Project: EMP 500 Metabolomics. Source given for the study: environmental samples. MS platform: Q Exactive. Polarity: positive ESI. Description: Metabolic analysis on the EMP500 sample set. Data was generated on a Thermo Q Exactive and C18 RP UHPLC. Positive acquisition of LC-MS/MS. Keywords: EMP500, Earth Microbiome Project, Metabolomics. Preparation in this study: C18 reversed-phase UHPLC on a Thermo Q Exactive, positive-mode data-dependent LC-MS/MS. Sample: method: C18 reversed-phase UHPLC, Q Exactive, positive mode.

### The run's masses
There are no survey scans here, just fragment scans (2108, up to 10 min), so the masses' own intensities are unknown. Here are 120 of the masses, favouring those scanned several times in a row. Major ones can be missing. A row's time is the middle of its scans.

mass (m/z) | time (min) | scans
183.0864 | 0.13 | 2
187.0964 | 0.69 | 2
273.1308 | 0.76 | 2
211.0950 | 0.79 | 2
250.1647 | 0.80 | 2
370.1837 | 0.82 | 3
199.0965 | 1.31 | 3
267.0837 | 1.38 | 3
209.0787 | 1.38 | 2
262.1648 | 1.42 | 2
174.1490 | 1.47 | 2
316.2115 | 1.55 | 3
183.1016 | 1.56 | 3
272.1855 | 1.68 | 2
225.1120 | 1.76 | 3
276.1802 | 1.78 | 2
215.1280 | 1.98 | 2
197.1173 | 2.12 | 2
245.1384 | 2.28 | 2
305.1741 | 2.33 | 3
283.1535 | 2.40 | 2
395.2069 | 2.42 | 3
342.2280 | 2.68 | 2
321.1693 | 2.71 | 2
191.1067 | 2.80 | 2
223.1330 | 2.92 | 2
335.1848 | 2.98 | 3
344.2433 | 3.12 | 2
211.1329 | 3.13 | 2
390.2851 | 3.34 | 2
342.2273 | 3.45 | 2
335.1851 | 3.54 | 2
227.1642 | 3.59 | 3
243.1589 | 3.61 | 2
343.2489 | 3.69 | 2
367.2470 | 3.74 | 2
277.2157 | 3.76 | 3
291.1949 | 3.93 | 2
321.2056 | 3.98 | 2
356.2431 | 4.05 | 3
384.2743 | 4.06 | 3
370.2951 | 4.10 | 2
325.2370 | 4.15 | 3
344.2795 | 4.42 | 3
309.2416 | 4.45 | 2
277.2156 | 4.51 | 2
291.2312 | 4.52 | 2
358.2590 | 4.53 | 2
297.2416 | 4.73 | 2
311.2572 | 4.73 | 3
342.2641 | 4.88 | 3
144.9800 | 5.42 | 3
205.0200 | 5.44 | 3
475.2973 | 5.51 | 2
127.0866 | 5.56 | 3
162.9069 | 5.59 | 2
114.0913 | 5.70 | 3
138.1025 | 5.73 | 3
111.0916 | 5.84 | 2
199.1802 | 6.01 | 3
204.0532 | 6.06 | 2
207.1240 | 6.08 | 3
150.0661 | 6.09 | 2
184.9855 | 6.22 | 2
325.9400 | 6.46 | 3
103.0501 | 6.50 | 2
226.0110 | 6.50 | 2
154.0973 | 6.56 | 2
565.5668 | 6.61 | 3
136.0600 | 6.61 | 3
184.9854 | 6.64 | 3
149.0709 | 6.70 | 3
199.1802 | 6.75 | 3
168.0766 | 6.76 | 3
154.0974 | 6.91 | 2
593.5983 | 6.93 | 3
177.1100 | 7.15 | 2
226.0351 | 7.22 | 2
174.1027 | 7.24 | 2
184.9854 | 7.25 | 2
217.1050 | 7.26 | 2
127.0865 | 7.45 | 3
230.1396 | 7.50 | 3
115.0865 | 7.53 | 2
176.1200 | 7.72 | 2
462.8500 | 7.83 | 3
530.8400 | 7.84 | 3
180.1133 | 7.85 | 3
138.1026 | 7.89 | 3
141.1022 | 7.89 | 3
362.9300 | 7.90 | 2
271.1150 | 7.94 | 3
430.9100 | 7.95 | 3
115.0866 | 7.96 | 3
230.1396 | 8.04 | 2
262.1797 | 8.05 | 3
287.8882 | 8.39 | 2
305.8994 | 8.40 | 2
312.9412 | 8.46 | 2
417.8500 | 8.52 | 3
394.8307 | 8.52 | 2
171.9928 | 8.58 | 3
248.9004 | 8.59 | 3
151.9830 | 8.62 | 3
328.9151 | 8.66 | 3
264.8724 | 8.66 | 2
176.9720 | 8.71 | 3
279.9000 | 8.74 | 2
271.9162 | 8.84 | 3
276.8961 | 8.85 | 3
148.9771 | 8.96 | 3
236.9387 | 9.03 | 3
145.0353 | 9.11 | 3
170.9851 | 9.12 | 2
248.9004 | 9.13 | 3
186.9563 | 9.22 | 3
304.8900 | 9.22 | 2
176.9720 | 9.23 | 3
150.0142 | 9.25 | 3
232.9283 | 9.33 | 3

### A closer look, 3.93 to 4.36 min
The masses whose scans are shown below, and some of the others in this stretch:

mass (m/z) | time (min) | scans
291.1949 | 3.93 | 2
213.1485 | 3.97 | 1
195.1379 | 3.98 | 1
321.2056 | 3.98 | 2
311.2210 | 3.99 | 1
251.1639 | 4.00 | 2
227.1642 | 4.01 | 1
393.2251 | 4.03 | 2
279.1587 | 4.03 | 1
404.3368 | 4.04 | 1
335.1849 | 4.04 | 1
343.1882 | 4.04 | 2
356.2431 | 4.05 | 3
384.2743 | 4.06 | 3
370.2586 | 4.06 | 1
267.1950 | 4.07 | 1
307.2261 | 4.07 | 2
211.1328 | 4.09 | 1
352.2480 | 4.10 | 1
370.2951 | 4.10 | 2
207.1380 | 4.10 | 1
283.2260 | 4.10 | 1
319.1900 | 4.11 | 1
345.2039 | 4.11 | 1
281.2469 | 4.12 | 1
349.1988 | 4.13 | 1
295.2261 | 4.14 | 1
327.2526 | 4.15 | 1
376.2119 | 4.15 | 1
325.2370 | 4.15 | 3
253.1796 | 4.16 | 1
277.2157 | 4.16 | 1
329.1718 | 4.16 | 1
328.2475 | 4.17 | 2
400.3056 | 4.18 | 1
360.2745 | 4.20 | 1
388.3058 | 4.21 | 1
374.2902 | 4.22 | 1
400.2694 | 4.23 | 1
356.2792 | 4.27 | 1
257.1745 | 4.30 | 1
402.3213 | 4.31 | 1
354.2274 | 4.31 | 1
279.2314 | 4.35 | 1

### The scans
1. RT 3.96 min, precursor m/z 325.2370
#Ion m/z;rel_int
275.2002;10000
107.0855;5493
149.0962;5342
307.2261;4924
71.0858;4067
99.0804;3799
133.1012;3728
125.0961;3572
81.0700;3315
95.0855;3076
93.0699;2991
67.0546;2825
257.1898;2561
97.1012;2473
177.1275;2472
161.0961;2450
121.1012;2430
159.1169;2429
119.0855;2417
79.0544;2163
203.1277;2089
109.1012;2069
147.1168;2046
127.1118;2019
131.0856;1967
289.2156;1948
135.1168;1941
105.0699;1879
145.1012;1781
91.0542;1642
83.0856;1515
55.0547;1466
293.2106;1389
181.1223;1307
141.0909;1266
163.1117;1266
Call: The ion is C19H33O4+. (p = 1.00).
Fragment ions: 307.2261 C19H31O3+ (H2O lost); 293.2106 C18H29O3+ (CH4O lost); 289.2156 C19H29O2+ (2 H2O lost); 275.2002 C18H27O2+; 257.1898 C18H25O+; 203.1277 C10H19O4+ (C9H14 lost); 181.1223 C11H17O2+ (C8H16O2 lost); 177.1275 C12H17O+ (C7H16O3 lost); 163.1117 C11H15O+ (C8H18O3 lost); 161.0961 C11H13O+; 159.1169 C12H15+; 149.0962 C10H13O+ (C9H20O3 lost); 147.1168 C11H15+ (C8H18O4 lost); 145.1012 C11H13+; 141.0909 C8H13O2+ (C11H20O2 lost); 135.1168 C10H15+ (C9H18O4 lost); 133.1012 C10H13+ (C9H20O4 lost); 131.0856 C10H11+; 127.1118 C8H15O+ (C11H18O3 lost); 125.0961 C8H13O+; 121.1012 C9H13+; 119.0855 C9H11+; 109.1012 C8H13+; 107.0855 C8H11+; 105.0699 C8H9+; 99.0804 C6H11O+; 97.1012 C7H13+; 95.0855 C7H11+; 93.0699 C7H9+; 91.0542 C7H7+; 83.0856 C6H11+; 81.0700 C6H9+; 79.0544 C6H7+; 71.0858 C5H11+; 67.0546 C5H7+; 55.0547 C4H7+

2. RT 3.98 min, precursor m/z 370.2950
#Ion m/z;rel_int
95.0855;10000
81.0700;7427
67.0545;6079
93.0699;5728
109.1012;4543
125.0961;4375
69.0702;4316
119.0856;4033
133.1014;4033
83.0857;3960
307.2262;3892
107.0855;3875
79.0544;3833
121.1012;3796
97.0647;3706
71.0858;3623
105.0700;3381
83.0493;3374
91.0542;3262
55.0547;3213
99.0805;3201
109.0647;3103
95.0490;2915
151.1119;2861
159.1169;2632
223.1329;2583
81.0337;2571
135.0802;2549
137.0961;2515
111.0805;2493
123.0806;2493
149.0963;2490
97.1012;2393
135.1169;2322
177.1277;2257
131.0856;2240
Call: Likely formula C21H36O4 ([M+NH4]+, ion C21H40NO4+). (p = 0.93).
Fragment ions: 307.2262 C19H31O3+; 177.1277 C12H17O+; 159.1169 C12H15+; 151.1119 C10H15O+; 149.0963 C10H13O+; 137.0961 C9H13O+; 135.1169 C10H15+; 135.0802 C9H11O+; 133.1014 C10H13+; 131.0856 C10H11+; 125.0961 C8H13O+; 123.0806 C8H11O+; 121.1012 C9H13+; 119.0856 C9H11+; 111.0805 C7H11O+; 109.1012 C8H13+; 109.0647 C7H9O+; 107.0855 C8H11+; 105.0700 C8H9+; 99.0805 C6H11O+; 97.1012 C7H13+; 97.0647 C6H9O+; 95.0855 C7H11+; 95.0490 C6H7O+; 93.0699 C7H9+; 91.0542 C7H7+; 83.0857 C6H11+; 83.0493 C5H7O+; 81.0700 C6H9+; 81.0337 C5H5O+; 79.0544 C6H7+; 71.0858 C5H11+; 69.0702 C5H9+; 67.0545 C5H7+; 55.0547 C4H7+

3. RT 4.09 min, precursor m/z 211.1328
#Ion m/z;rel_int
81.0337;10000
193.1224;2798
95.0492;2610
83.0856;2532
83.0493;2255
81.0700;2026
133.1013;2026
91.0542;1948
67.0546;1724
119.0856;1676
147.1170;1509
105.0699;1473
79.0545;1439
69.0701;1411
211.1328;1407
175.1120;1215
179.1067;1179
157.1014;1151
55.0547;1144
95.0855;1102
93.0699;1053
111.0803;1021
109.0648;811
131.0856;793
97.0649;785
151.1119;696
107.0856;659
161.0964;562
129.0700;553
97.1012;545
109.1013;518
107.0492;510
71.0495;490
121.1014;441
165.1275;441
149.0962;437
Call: The ion is C12H19O3+. (p = 1.00).
Fragment ions: 211.1328 C12H19O3+ (precursor); 193.1224 C12H17O2+ (H2O lost); 179.1067 C11H15O2+ (CH4O lost); 175.1120 C12H15O+ (2 H2O lost); 165.1275 C11H17O+ (CH2O2 lost); 161.0964 C11H13O+; 157.1014 C12H13+ (3 H2O lost); 151.1119 C10H15O+ (C2H4O2 lost); 149.0962 C10H13O+ (C2H6O2 lost); 147.1170 C11H15+ (CH2O2 + H2O lost); 133.1013 C10H13+ (C2H6O3 lost); 131.0856 C10H11+; 129.0700 C10H9+; 121.1014 C9H13+ (C3H6O3 lost); 119.0856 C9H11+ (C3H8O3 lost); 111.0803 C7H11O+ (C5H8O2 lost); 109.1013 C8H13+ (C4H6O3 lost); 109.0648 C7H9O+ (C5H10O2 lost); 107.0856 C8H11+ (C4H8O3 lost); 107.0492 C7H7O+ (C5H12O2 lost); 105.0699 C8H9+ (C4H10O3 lost); 97.1012 C7H13+ (C5H6O3 lost); 97.0649 C6H9O+ (C6H10O2 lost); 95.0855 C7H11+ (C5H8O3 lost); 95.0492 C6H7O+ (C6H12O2 lost); 93.0699 C7H9+ (C5H10O3 lost); 91.0542 C7H7+ (C5H12O3 lost); 83.0856 C6H11+ (C6H8O3 lost); 83.0493 C5H7O+ (C7H12O2 lost); 81.0700 C6H9+ (C6H10O3 lost); 81.0337 C5H5O+ (C7H14O2 lost); 79.0545 C6H7+ (C6H12O3 lost); 71.0495 C4H7O+ (C8H12O2 lost); 69.0701 C5H9+ (C7H10O3 lost); 67.0546 C5H7+ (C7H12O3 lost); 55.0547 C4H7+ (C8H12O3 lost)

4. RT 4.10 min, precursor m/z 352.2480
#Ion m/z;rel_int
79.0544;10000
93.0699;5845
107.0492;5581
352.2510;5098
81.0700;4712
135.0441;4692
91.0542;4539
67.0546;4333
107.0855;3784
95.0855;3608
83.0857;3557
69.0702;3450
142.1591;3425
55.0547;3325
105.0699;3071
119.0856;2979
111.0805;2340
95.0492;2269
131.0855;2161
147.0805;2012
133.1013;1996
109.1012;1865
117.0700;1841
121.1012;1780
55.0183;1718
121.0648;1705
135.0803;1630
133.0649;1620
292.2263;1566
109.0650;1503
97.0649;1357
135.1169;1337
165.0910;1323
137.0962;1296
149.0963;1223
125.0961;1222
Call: The ion is C20H34NO4+. (p = 1.00).
Fragment ions: 352.2510 C20H34NO4+ (precursor); 292.2263 C18H30NO2+ (C2H4O2 lost); 165.0910 C10H13O2+ (C10H21NO2 lost); 149.0963 C10H13O+; 147.0805 C10H11O+; 137.0962 C9H13O+; 135.1169 C10H15+; 135.0803 C9H11O+; 135.0441 C8H7O2+; 133.1013 C10H13+; 133.0649 C9H9O+; 131.0855 C10H11+; 125.0961 C8H13O+; 121.1012 C9H13+; 121.0648 C8H9O+; 119.0856 C9H11+; 117.0700 C9H9+; 111.0805 C7H11O+; 109.1012 C8H13+; 109.0650 C7H9O+; 107.0855 C8H11+; 107.0492 C7H7O+; 105.0699 C8H9+; 97.0649 C6H9O+; 95.0855 C7H11+; 95.0492 C6H7O+; 93.0699 C7H9+; 91.0542 C7H7+; 83.0857 C6H11+; 81.0700 C6H9+; 79.0544 C6H7+; 69.0702 C5H9+; 67.0546 C5H7+; 55.0547 C4H7+; 55.0183 C3H3O+

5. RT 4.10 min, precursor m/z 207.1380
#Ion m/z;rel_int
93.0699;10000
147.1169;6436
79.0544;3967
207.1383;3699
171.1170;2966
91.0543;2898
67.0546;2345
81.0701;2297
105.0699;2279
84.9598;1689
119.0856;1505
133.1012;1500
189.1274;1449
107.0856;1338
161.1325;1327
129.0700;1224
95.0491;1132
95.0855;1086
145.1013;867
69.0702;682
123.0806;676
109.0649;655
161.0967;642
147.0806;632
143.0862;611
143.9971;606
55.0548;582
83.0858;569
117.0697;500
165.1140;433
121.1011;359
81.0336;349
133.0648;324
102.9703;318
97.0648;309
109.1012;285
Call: The ion is C13H19O2+. (p = 1.00).
Fragment ions: 207.1383 C13H19O2+ (precursor); 189.1274 C13H17O+ (H2O lost); 171.1170 C13H15+ (2 H2O lost); 161.1325 C12H17+ (CH2O2 lost); 161.0967 C11H13O+ (C2H6O lost); 147.1169 C11H15+ (C2H4O2 lost); 147.0806 C10H11O+ (C3H8O lost); 145.1013 C11H13+ (C2H6O2 lost); 143.0862 C11H11+; 133.1012 C10H13+ (C3H6O2 lost); 129.0700 C10H9+; 123.0806 C8H11O+ (C5H8O lost); 119.0856 C9H11+ (C4H8O2 lost); 117.0697 C9H9+ (C4H10O2 lost); 109.0649 C7H9O+ (C6H10O lost); 107.0856 C8H11+ (C5H8O2 lost); 105.0699 C8H9+ (C5H10O2 lost); 95.0855 C7H11+ (C6H8O2 lost); 95.0491 C6H7O+ (C7H12O lost); 93.0699 C7H9+ (C6H10O2 lost); 91.0543 C7H7+ (C6H12O2 lost); 83.0858 C6H11+ (C7H8O2 lost); 81.0701 C6H9+ (C7H10O2 lost); 79.0544 C6H7+ (C7H12O2 lost); 69.0702 C5H9+ (C8H10O2 lost); 67.0546 C5H7+ (C8H12O2 lost); 55.0548 C4H7+ (C9H12O2 lost)

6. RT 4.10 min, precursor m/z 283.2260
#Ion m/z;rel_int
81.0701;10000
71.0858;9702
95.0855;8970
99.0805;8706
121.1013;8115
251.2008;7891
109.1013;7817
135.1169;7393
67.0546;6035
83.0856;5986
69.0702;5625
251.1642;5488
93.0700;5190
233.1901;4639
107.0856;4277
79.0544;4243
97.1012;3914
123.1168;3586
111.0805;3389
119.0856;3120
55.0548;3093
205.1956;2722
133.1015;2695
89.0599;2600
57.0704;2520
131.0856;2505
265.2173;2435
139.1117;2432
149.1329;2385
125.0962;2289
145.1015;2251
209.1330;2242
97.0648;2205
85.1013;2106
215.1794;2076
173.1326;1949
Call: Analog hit: FA 18:3;O | [M+H]+ | delta -12.0000 | -C. Ion C17H31O3+, neutral C17H30O3. The formula is firmer than the structure.
Fragment ions: 265.2173 C17H29O2+ (H2O lost); 149.1329 C11H17+ (C6H14O3 lost); 145.1015 C11H13+; 139.1117 C9H15O+ (C8H16O2 lost); 135.1169 C10H15+ (C7H16O3 lost); 133.1015 C10H13+; 131.0856 C10H11+; 125.0962 C8H13O+ (C9H18O2 lost); 123.1168 C9H15+ (C8H16O3 lost); 121.1013 C9H13+ (C8H18O3 lost); 119.0856 C9H11+; 111.0805 C7H11O+ (C10H20O2 lost); 109.1013 C8H13+ (C9H18O3 lost); 107.0856 C8H11+ (C9H20O3 lost); 99.0805 C6H11O+ (C11H20O2 lost); 97.1012 C7H13+ (C10H18O3 lost); 97.0648 C6H9O+ (C11H22O2 lost); 95.0855 C7H11+ (C10H20O3 lost); 93.0700 C7H9+ (C10H22O3 lost); 85.1013 C6H13+ (C11H18O3 lost); 83.0856 C6H11+; 81.0701 C6H9+; 79.0544 C6H7+; 71.0858 C5H11+; 69.0702 C5H9+; 67.0546 C5H7+; 57.0704 C4H9+; 55.0548 C4H7+

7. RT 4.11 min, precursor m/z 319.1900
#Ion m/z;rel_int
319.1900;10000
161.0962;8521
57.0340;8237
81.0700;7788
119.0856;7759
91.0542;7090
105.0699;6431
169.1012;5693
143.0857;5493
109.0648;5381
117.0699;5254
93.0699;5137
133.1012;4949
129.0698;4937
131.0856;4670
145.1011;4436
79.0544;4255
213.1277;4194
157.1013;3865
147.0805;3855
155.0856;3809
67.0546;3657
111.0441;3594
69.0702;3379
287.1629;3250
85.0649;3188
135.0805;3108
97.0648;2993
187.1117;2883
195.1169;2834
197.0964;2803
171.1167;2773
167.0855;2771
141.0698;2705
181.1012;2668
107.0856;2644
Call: The ion is C19H27O4+. (p = 1.00).
Fragment ions: 319.1900 C19H27O4+ (precursor); 287.1629 C18H23O3+ (CH4O lost); 213.1277 C15H17O+ (C4H10O3 lost); 187.1117 C13H15O+ (C6H12O3 lost); 171.1167 C13H15+ (C6H12O4 lost); 169.1012 C13H13+ (C6H14O4 lost); 167.0855 C13H11+; 161.0962 C11H13O+ (C8H14O3 lost); 157.1013 C12H13+ (C7H14O4 lost); 155.0856 C12H11+ (C7H16O4 lost); 147.0805 C10H11O+ (C9H16O3 lost); 145.1011 C11H13+ (C8H14O4 lost); 143.0857 C11H11+ (C8H16O4 lost); 141.0698 C11H9+ (C8H18O4 lost); 135.0805 C9H11O+ (C10H16O3 lost); 133.1012 C10H13+ (C9H14O4 lost); 131.0856 C10H11+ (C9H16O4 lost); 129.0698 C10H9+ (C9H18O4 lost); 119.0856 C9H11+; 117.0699 C9H9+; 111.0441 C6H7O2+; 109.0648 C7H9O+; 107.0856 C8H11+; 105.0699 C8H9+; 97.0648 C6H9O+; 93.0699 C7H9+; 91.0542 C7H7+; 85.0649 C5H9O+; 81.0700 C6H9+; 79.0544 C6H7+; 69.0702 C5H9+; 67.0546 C5H7+; 57.0340 C3H5O+

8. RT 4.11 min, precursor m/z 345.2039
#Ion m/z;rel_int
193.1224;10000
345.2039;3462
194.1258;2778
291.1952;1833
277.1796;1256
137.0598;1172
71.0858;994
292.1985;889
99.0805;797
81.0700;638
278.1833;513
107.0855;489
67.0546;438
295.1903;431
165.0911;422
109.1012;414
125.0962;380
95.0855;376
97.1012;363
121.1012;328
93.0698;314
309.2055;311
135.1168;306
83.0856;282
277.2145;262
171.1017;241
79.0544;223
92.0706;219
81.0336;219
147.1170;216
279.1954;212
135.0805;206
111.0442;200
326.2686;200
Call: The ion is C19H30NaO4+. Another ion of the same compound would help confirm this. (p = 0.93).
Fragment ions: 345.2039 C19H30NaO4+ (precursor); 295.1903 C17H27O4+ (C2H3Na lost); 291.1952 C18H27O3+ (CH3NaO lost); 277.1796 C17H25O3+ (C2H5NaO lost); 193.1224 C12H17O2+ (C7H13NaO2 lost); 165.0911 C10H13O2+ (C9H17NaO2 lost); 137.0598 C8H9O2+; 109.1012 C8H13+; 107.0855 C8H11+; 99.0805 C6H11O+; 81.0700 C6H9+; 71.0858 C5H11+; 67.0546 C5H7+

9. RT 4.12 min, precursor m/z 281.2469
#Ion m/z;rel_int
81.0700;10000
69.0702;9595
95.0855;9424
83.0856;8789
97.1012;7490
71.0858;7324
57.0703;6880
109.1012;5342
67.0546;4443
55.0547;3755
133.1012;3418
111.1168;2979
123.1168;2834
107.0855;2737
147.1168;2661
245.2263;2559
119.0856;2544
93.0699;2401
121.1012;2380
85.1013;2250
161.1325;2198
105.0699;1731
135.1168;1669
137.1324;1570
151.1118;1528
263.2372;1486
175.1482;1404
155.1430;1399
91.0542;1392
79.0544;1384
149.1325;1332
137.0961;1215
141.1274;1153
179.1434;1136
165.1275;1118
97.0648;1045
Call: The ion is C18H33O2+. (p = 1.00). Likely class: Fatty Acyls.
Fragment ions: 263.2372 C18H31O+ (H2O lost); 245.2263 C18H29+ (2 H2O lost); 179.1434 C12H19O+ (C6H14O lost); 165.1275 C11H17O+ (C7H16O lost); 155.1430 C10H19O+ (C8H14O lost); 151.1118 C10H15O+ (C8H18O lost); 149.1325 C11H17+ (C7H16O2 lost); 147.1168 C11H15+; 141.1274 C9H17O+ (C9H16O lost); 137.1324 C10H17+ (C8H16O2 lost); 137.0961 C9H13O+ (C9H20O lost); 135.1168 C10H15+ (C8H18O2 lost); 133.1012 C10H13+; 123.1168 C9H15+ (C9H18O2 lost); 121.1012 C9H13+ (C9H20O2 lost); 119.0856 C9H11+; 111.1168 C8H15+ (C10H18O2 lost); 109.1012 C8H13+ (C10H20O2 lost); 107.0855 C8H11+ (C10H22O2 lost); 105.0699 C8H9+; 97.1012 C7H13+ (C11H20O2 lost); 97.0648 C6H9O+ (C12H24O lost); 95.0855 C7H11+ (C11H22O2 lost); 93.0699 C7H9+ (C11H24O2 lost); 91.0542 C7H7+; 85.1013 C6H13+ (C12H20O2 lost); 83.0856 C6H11+ (C12H22O2 lost); 81.0700 C6H9+; 79.0544 C6H7+; 71.0858 C5H11+; 69.0702 C5H9+; 67.0546 C5H7+; 57.0703 C4H9+; 55.0547 C4H7+

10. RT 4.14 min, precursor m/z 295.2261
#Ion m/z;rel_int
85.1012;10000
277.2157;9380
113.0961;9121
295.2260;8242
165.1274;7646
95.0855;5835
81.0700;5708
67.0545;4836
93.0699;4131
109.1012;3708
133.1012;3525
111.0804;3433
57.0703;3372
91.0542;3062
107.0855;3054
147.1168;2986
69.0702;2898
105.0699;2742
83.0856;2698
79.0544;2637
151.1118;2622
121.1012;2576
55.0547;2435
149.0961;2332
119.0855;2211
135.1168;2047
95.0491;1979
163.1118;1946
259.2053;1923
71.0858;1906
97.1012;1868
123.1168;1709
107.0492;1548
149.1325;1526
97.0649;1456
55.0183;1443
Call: The ion is C18H31O3+. (p = 1.00).
Fragment ions: 295.2260 C18H31O3+ (precursor); 277.2157 C18H29O2+ (H2O lost); 259.2053 C18H27O+ (2 H2O lost); 165.1274 C11H17O+ (C7H14O2 lost); 163.1118 C11H15O+ (C7H16O2 lost); 151.1118 C10H15O+ (C8H16O2 lost); 149.1325 C11H17+ (C7H14O3 lost); 149.0961 C10H13O+ (C8H18O2 lost); 147.1168 C11H15+ (C7H16O3 lost); 135.1168 C10H15+ (C8H16O3 lost); 133.1012 C10H13+ (C8H18O3 lost); 123.1168 C9H15+ (C9H16O3 lost); 121.1012 C9H13+ (C9H18O3 lost); 119.0855 C9H11+ (C9H20O3 lost); 113.0961 C7H13O+ (C11H18O2 lost); 111.0804 C7H11O+ (C11H20O2 lost); 109.1012 C8H13+ (C10H18O3 lost); 107.0855 C8H11+ (C10H20O3 lost); 107.0492 C7H7O+ (C11H24O2 lost); 105.0699 C8H9+ (C10H22O3 lost); 97.1012 C7H13+ (C11H18O3 lost); 97.0649 C6H9O+ (C12H22O2 lost); 95.0855 C7H11+; 95.0491 C6H7O+; 93.0699 C7H9+; 91.0542 C7H7+; 85.1012 C6H13+; 83.0856 C6H11+; 81.0700 C6H9+; 79.0544 C6H7+; 71.0858 C5H11+; 69.0702 C5H9+; 67.0545 C5H7+; 57.0703 C4H9+; 55.0547 C4H7+; 55.0183 C3H3O+

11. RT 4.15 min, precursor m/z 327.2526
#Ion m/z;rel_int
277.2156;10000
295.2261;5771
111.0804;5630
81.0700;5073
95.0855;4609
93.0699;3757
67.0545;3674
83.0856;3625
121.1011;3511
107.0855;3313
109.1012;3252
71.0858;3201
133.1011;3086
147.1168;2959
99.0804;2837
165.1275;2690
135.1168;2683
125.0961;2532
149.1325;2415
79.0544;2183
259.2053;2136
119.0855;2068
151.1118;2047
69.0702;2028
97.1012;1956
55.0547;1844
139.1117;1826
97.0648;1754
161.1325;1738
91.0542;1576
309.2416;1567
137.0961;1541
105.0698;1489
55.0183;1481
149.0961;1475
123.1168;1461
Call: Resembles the [M+H-H2O]+ spectrum of FA 18:1;O methyl ester (m/z 295.2632); the precursor differs by +O2. Ion formula C19H35O4+. The scaffold is a hypothesis.
Fragment ions: 295.2261 C18H31O3+ (CH4O lost); 277.2156 C18H29O2+; 165.1275 C11H17O+ (C8H18O3 lost); 161.1325 C12H17+; 151.1118 C10H15O+ (C9H20O3 lost); 149.1325 C11H17+ (C8H18O4 lost); 147.1168 C11H15+; 139.1117 C9H15O+ (C10H20O3 lost); 137.0961 C9H13O+ (C10H22O3 lost); 135.1168 C10H15+ (C9H20O4 lost); 133.1011 C10H13+; 125.0961 C8H13O+; 123.1168 C9H15+; 121.1011 C9H13+; 119.0855 C9H11+; 111.0804 C7H11O+; 109.1012 C8H13+; 107.0855 C8H11+; 105.0698 C8H9+; 97.1012 C7H13+; 97.0648 C6H9O+; 95.0855 C7H11+; 93.0699 C7H9+; 91.0542 C7H7+; 83.0856 C6H11+; 81.0700 C6H9+; 79.0544 C6H7+; 71.0858 C5H11+; 69.0702 C5H9+; 67.0545 C5H7+; 55.0547 C4H7+

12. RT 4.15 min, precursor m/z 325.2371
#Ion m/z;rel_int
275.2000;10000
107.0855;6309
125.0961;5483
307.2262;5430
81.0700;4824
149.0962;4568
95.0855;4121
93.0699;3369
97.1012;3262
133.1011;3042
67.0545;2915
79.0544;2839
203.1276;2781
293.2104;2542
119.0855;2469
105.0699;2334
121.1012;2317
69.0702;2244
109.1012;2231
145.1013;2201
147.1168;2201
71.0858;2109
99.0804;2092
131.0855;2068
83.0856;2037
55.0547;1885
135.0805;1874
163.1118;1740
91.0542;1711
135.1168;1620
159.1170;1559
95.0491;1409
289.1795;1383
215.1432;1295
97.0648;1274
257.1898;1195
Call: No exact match. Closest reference: FA 18:2;O3 ([M+H-H2O]+ 311.2217), shifted by +14.0157 (+CH2). Ion formula C19H33O4+. Treat the relationship as a lead only.
Fragment ions: 307.2262 C19H31O3+ (H2O lost); 293.2104 C18H29O3+ (CH4O lost); 275.2000 C18H27O2+; 257.1898 C18H25O+; 163.1118 C11H15O+ (C8H18O3 lost); 159.1170 C12H15+; 149.0962 C10H13O+ (C9H20O3 lost); 147.1168 C11H15+ (C8H18O4 lost); 145.1013 C11H13+; 135.1168 C10H15+ (C9H18O4 lost); 135.0805 C9H11O+ (C10H22O3 lost); 133.1011 C10H13+ (C9H20O4 lost); 131.0855 C10H11+; 125.0961 C8H13O+; 121.1012 C9H13+; 119.0855 C9H11+; 109.1012 C8H13+; 107.0855 C8H11+; 105.0699 C8H9+; 97.1012 C7H13+; 97.0648 C6H9O+; 95.0855 C7H11+; 95.0491 C6H7O+; 93.0699 C7H9+; 91.0542 C7H7+; 83.0856 C6H11+; 81.0700 C6H9+; 79.0544 C6H7+; 69.0702 C5H9+; 67.0545 C5H7+; 55.0547 C4H7+

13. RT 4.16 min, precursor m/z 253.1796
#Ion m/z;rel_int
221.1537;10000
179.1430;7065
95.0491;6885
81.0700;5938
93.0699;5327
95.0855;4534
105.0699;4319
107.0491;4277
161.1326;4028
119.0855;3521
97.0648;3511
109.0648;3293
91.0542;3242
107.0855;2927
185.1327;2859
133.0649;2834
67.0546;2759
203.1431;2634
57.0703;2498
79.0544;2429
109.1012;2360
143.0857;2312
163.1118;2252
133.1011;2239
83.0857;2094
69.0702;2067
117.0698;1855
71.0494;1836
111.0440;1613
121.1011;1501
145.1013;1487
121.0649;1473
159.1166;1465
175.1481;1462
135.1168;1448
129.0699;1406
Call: Likely formula C15H24O3 ([M+H]+, ion C15H25O3+). (p = 0.76).
Fragment ions: 221.1537 C14H21O2+ (CH4O lost); 203.1431 C14H19O+; 185.1327 C14H17+; 179.1430 C12H19O+ (C3H6O2 lost); 175.1481 C13H19+ (C2H6O3 lost); 163.1118 C11H15O+ (C4H10O2 lost); 161.1326 C12H17+ (C3H8O3 lost); 159.1166 C12H15+; 135.1168 C10H15+ (C5H10O3 lost); 133.1011 C10H13+ (C5H12O3 lost); 133.0649 C9H9O+; 129.0699 C10H9+; 121.1011 C9H13+ (C6H12O3 lost); 121.0649 C8H9O+ (C7H16O2 lost); 119.0855 C9H11+ (C6H14O3 lost); 117.0698 C9H9+; 111.0440 C6H7O2+ (C9H18O lost); 109.1012 C8H13+ (C7H12O3 lost); 109.0648 C7H9O+ (C8H16O2 lost); 107.0855 C8H11+ (C7H14O3 lost); 107.0491 C7H7O+ (C8H18O2 lost); 105.0699 C8H9+ (C7H16O3 lost); 97.0648 C6H9O+ (C9H16O2 lost); 95.0855 C7H11+ (C8H14O3 lost); 95.0491 C6H7O+ (C9H18O2 lost); 93.0699 C7H9+ (C8H16O3 lost); 91.0542 C7H7+ (C8H18O3 lost); 83.0857 C6H11+ (C9H14O3 lost); 81.0700 C6H9+ (C9H16O3 lost); 79.0544 C6H7+ (C9H18O3 lost); 71.0494 C4H7O+ (C11H18O2 lost); 69.0702 C5H9+ (C10H16O3 lost); 67.0546 C5H7+ (C10H18O3 lost); 57.0703 C4H9+ (C11H16O3 lost)

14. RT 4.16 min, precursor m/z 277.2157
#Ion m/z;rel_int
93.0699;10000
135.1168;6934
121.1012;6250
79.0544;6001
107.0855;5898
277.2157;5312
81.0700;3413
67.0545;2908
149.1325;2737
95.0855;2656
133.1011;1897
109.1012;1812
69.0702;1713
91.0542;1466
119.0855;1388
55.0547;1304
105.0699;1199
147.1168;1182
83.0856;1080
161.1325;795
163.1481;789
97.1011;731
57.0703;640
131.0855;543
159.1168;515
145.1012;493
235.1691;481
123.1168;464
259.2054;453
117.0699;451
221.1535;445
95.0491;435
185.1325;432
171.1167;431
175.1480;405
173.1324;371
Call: The ion is C18H29O2+. (p = 1.00). Likely class: Fatty Acyls. May be an in-source fragment.
Fragment ions: 277.2157 C18H29O2+ (precursor); 259.2054 C18H27O+ (H2O lost); 235.1691 C15H23O2+ (C3H6 lost); 221.1535 C14H21O2+ (C4H8 lost); 175.1480 C13H19+ (C5H10O2 lost); 163.1481 C12H19+ (C6H10O2 lost); 161.1325 C12H17+ (C6H12O2 lost); 159.1168 C12H15+ (C6H14O2 lost); 149.1325 C11H17+ (C7H12O2 lost); 147.1168 C11H15+ (C7H14O2 lost); 145.1012 C11H13+ (C7H16O2 lost); 135.1168 C10H15+ (C8H14O2 lost); 133.1011 C10H13+ (C8H16O2 lost); 131.0855 C10H11+ (C8H18O2 lost); 123.1168 C9H15+ (C9H14O2 lost); 121.1012 C9H13+ (C9H16O2 lost); 119.0855 C9H11+ (C9H18O2 lost); 117.0699 C9H9+ (C9H20O2 lost); 109.1012 C8H13+ (C10H16O2 lost); 107.0855 C8H11+ (C10H18O2 lost); 105.0699 C8H9+ (C10H20O2 lost); 97.1011 C7H13+ (C11H16O2 lost); 95.0855 C7H11+ (C11H18O2 lost); 95.0491 C6H7O+ (C12H22O lost); 93.0699 C7H9+ (C11H20O2 lost); 91.0542 C7H7+ (C11H22O2 lost); 83.0856 C6H11+ (C12H18O2 lost); 81.0700 C6H9+ (C12H20O2 lost); 79.0544 C6H7+ (C12H22O2 lost); 69.0702 C5H9+; 67.0545 C5H7+; 57.0703 C4H9+; 55.0547 C4H7+

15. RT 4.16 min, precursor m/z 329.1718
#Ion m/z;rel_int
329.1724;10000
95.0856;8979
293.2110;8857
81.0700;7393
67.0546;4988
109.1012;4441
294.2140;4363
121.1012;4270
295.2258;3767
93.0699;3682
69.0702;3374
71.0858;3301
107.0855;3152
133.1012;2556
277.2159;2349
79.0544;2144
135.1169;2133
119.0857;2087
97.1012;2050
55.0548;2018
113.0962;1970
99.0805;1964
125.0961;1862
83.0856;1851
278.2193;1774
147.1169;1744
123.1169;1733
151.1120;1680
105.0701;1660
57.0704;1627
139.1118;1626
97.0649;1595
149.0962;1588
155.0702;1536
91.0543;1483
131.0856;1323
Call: Best ion formula, uncertain: C18H26NaO4+. (p = 0.50).
Fragment ions: 329.1724 C18H26NaO4+ (precursor); 155.0702 C8H11O3+ (C10H15NaO lost); 151.1120 C10H15O+ (C8H11NaO3 lost); 149.0962 C10H13O+ (C8H13NaO3 lost); 147.1169 C11H15+ (C7H11NaO4 lost); 139.1118 C9H15O+ (C9H11NaO3 lost); 135.1169 C10H15+ (C8H11NaO4 lost); 133.1012 C10H13+ (C8H13NaO4 lost); 131.0856 C10H11+ (C8H15NaO4 lost); 125.0961 C8H13O+; 123.1169 C9H15+; 121.1012 C9H13+; 119.0857 C9H11+; 113.0962 C7H13O+; 109.1012 C8H13+; 107.0855 C8H11+; 105.0701 C8H9+; 99.0805 C6H11O+; 97.1012 C7H13+; 97.0649 C6H9O+; 95.0856 C7H11+; 93.0699 C7H9+; 91.0543 C7H7+; 83.0856 C6H11+; 81.0700 C6H9+; 79.0544 C6H7+; 71.0858 C5H11+; 69.0702 C5H9+; 67.0546 C5H7+; 57.0704 C4H9+; 55.0548 C4H7+

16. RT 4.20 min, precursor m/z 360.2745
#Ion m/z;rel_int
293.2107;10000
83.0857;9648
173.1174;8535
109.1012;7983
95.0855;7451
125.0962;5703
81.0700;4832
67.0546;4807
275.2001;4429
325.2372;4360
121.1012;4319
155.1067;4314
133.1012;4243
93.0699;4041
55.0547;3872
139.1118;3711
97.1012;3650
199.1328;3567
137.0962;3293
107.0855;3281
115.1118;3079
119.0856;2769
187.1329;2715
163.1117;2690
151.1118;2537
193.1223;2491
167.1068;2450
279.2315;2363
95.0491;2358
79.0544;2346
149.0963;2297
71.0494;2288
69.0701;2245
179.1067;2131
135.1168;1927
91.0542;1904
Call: A weak lead: FA 18:2;O3 methyl ester, C19H34O5, [M+NH4]+. (p = 0.52).
Fragment ions: 325.2372 C19H33O4+ (H2O + NH3 lost); 293.2107 C18H29O3+; 279.2315 C18H31O2+; 275.2001 C18H27O2+; 199.1328 C11H19O3+ (C8H19NO2 lost); 193.1223 C12H17O2+; 187.1329 C10H19O3+ (C9H19NO2 lost); 179.1067 C11H15O2+; 173.1174 C9H17O3+ (C10H21NO2 lost); 167.1068 C10H15O2+; 163.1117 C11H15O+; 155.1067 C9H15O2+; 151.1118 C10H15O+; 149.0963 C10H13O+; 139.1118 C9H15O+; 137.0962 C9H13O+; 135.1168 C10H15+; 133.1012 C10H13+; 125.0962 C8H13O+; 121.1012 C9H13+; 119.0856 C9H11+; 115.1118 C7H15O+; 109.1012 C8H13+; 107.0855 C8H11+; 97.1012 C7H13+; 95.0855 C7H11+; 95.0491 C6H7O+; 93.0699 C7H9+; 91.0542 C7H7+; 83.0857 C6H11+; 81.0700 C6H9+; 79.0544 C6H7+; 71.0494 C4H7O+; 69.0701 C5H9+; 67.0546 C5H7+; 55.0547 C4H7+

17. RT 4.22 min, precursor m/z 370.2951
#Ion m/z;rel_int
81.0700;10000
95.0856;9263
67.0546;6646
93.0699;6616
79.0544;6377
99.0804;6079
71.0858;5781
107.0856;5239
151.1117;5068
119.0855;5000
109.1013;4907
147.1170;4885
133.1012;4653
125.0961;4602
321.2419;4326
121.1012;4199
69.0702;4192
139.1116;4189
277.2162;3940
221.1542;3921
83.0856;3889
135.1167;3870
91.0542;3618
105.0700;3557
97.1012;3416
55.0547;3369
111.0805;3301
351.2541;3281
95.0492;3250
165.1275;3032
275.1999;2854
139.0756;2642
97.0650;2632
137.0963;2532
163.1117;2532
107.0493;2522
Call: Likely formula C21H36O4 ([M+NH4]+, ion C21H40NO4+). (p = 0.92).
Fragment ions: 321.2419 C20H33O3+; 277.2162 C18H29O2+; 275.1999 C18H27O2+; 165.1275 C11H17O+; 163.1117 C11H15O+; 151.1117 C10H15O+; 147.1170 C11H15+; 139.1116 C9H15O+; 139.0756 C8H11O2+; 137.0963 C9H13O+; 135.1167 C10H15+; 133.1012 C10H13+; 125.0961 C8H13O+; 121.1012 C9H13+; 119.0855 C9H11+; 111.0805 C7H11O+; 109.1013 C8H13+; 107.0856 C8H11+; 107.0493 C7H7O+; 105.0700 C8H9+; 99.0804 C6H11O+; 97.1012 C7H13+; 97.0650 C6H9O+; 95.0856 C7H11+; 95.0492 C6H7O+; 93.0699 C7H9+; 91.0542 C7H7+; 83.0856 C6H11+; 81.0700 C6H9+; 79.0544 C6H7+; 71.0858 C5H11+; 69.0702 C5H9+; 67.0546 C5H7+; 55.0547 C4H7+

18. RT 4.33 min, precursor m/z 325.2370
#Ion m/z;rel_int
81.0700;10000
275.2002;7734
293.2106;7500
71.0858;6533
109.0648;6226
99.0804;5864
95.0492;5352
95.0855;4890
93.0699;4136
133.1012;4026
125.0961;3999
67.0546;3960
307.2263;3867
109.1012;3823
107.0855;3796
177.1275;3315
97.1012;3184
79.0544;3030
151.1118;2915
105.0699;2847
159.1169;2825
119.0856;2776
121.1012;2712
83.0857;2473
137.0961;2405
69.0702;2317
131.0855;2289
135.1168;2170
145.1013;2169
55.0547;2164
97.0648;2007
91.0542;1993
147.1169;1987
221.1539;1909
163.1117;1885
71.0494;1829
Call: Elutes with scan 16, and together they fit one molecule, C19H34O5, as [M+NH4]+ there and [M+H-H2O]+ here. That would make the ion C19H33O4+.
Fragment ions: 307.2263 C19H31O3+ (H2O lost); 177.1275 C12H17O+ (C7H16O3 lost); 163.1117 C11H15O+ (C8H18O3 lost); 159.1169 C12H15+; 151.1118 C10H15O+ (C9H18O3 lost); 147.1169 C11H15+ (C8H18O4 lost); 145.1013 C11H13+; 137.0961 C9H13O+ (C10H20O3 lost); 135.1168 C10H15+ (C9H18O4 lost); 133.1012 C10H13+ (C9H20O4 lost); 131.0855 C10H11+; 125.0961 C8H13O+; 121.1012 C9H13+; 119.0856 C9H11+; 109.1012 C8H13+; 109.0648 C7H9O+; 107.0855 C8H11+; 105.0699 C8H9+; 99.0804 C6H11O+; 97.1012 C7H13+; 97.0648 C6H9O+; 95.0855 C7H11+; 95.0492 C6H7O+; 93.0699 C7H9+; 91.0542 C7H7+; 83.0857 C6H11+; 81.0700 C6H9+; 79.0544 C6H7+; 71.0858 C5H11+; 71.0494 C4H7O+; 69.0702 C5H9+; 67.0546 C5H7+; 55.0547 C4H7+

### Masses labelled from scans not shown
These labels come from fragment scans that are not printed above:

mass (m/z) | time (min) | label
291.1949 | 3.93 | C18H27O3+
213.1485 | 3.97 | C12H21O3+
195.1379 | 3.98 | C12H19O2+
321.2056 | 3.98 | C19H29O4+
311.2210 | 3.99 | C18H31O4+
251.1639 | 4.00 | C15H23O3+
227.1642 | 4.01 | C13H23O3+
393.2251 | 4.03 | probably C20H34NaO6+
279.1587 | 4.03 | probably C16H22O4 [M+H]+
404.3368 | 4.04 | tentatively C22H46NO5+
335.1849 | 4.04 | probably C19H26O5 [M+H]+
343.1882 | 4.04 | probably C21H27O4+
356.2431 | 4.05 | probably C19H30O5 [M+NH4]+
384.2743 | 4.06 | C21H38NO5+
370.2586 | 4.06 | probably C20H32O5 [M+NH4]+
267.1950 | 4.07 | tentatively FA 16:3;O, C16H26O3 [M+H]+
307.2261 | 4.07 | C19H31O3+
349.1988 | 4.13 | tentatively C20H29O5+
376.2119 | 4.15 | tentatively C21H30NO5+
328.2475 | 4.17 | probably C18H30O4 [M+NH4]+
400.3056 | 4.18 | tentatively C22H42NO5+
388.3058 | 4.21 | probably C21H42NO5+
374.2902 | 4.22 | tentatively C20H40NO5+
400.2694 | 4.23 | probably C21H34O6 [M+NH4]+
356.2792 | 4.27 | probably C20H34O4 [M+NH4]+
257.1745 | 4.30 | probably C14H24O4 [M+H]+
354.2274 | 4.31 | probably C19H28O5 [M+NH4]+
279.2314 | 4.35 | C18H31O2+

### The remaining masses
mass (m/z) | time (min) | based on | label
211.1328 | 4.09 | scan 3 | C12H19O3+
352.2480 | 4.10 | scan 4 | C20H34NO4+
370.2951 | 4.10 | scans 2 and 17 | probably C21H36O4 [M+NH4]+
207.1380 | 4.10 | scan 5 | C13H19O2+
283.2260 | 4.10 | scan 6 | probably C17H30O3 [M+H]+
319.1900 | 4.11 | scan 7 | C19H27O4+
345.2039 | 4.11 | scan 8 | probably C19H30NaO4+
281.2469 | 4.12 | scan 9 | C18H33O2+
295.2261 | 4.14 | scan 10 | C18H31O3+
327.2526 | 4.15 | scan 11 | C19H35O4+
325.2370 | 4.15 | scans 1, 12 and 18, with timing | probably [M+H-H2O]+ of the molecule that gives 360.2745 (tentatively FA 18:2;O3 methyl ester)
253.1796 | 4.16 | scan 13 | probably C15H24O3 [M+H]+
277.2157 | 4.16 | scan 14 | C18H29O2+
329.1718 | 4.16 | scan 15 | tentatively C18H26NaO4+
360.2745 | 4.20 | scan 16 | tentatively FA 18:2;O3 methyl ester, C19H34O5 [M+NH4]+
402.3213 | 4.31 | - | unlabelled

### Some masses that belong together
- At 4.20 min, 2 masses probably come from one molecule, tentatively FA 18:2;O3 methyl ester (C19H34O5): 360.2745 [M+NH4]+ and 325.2370 [M+H-H2O]+.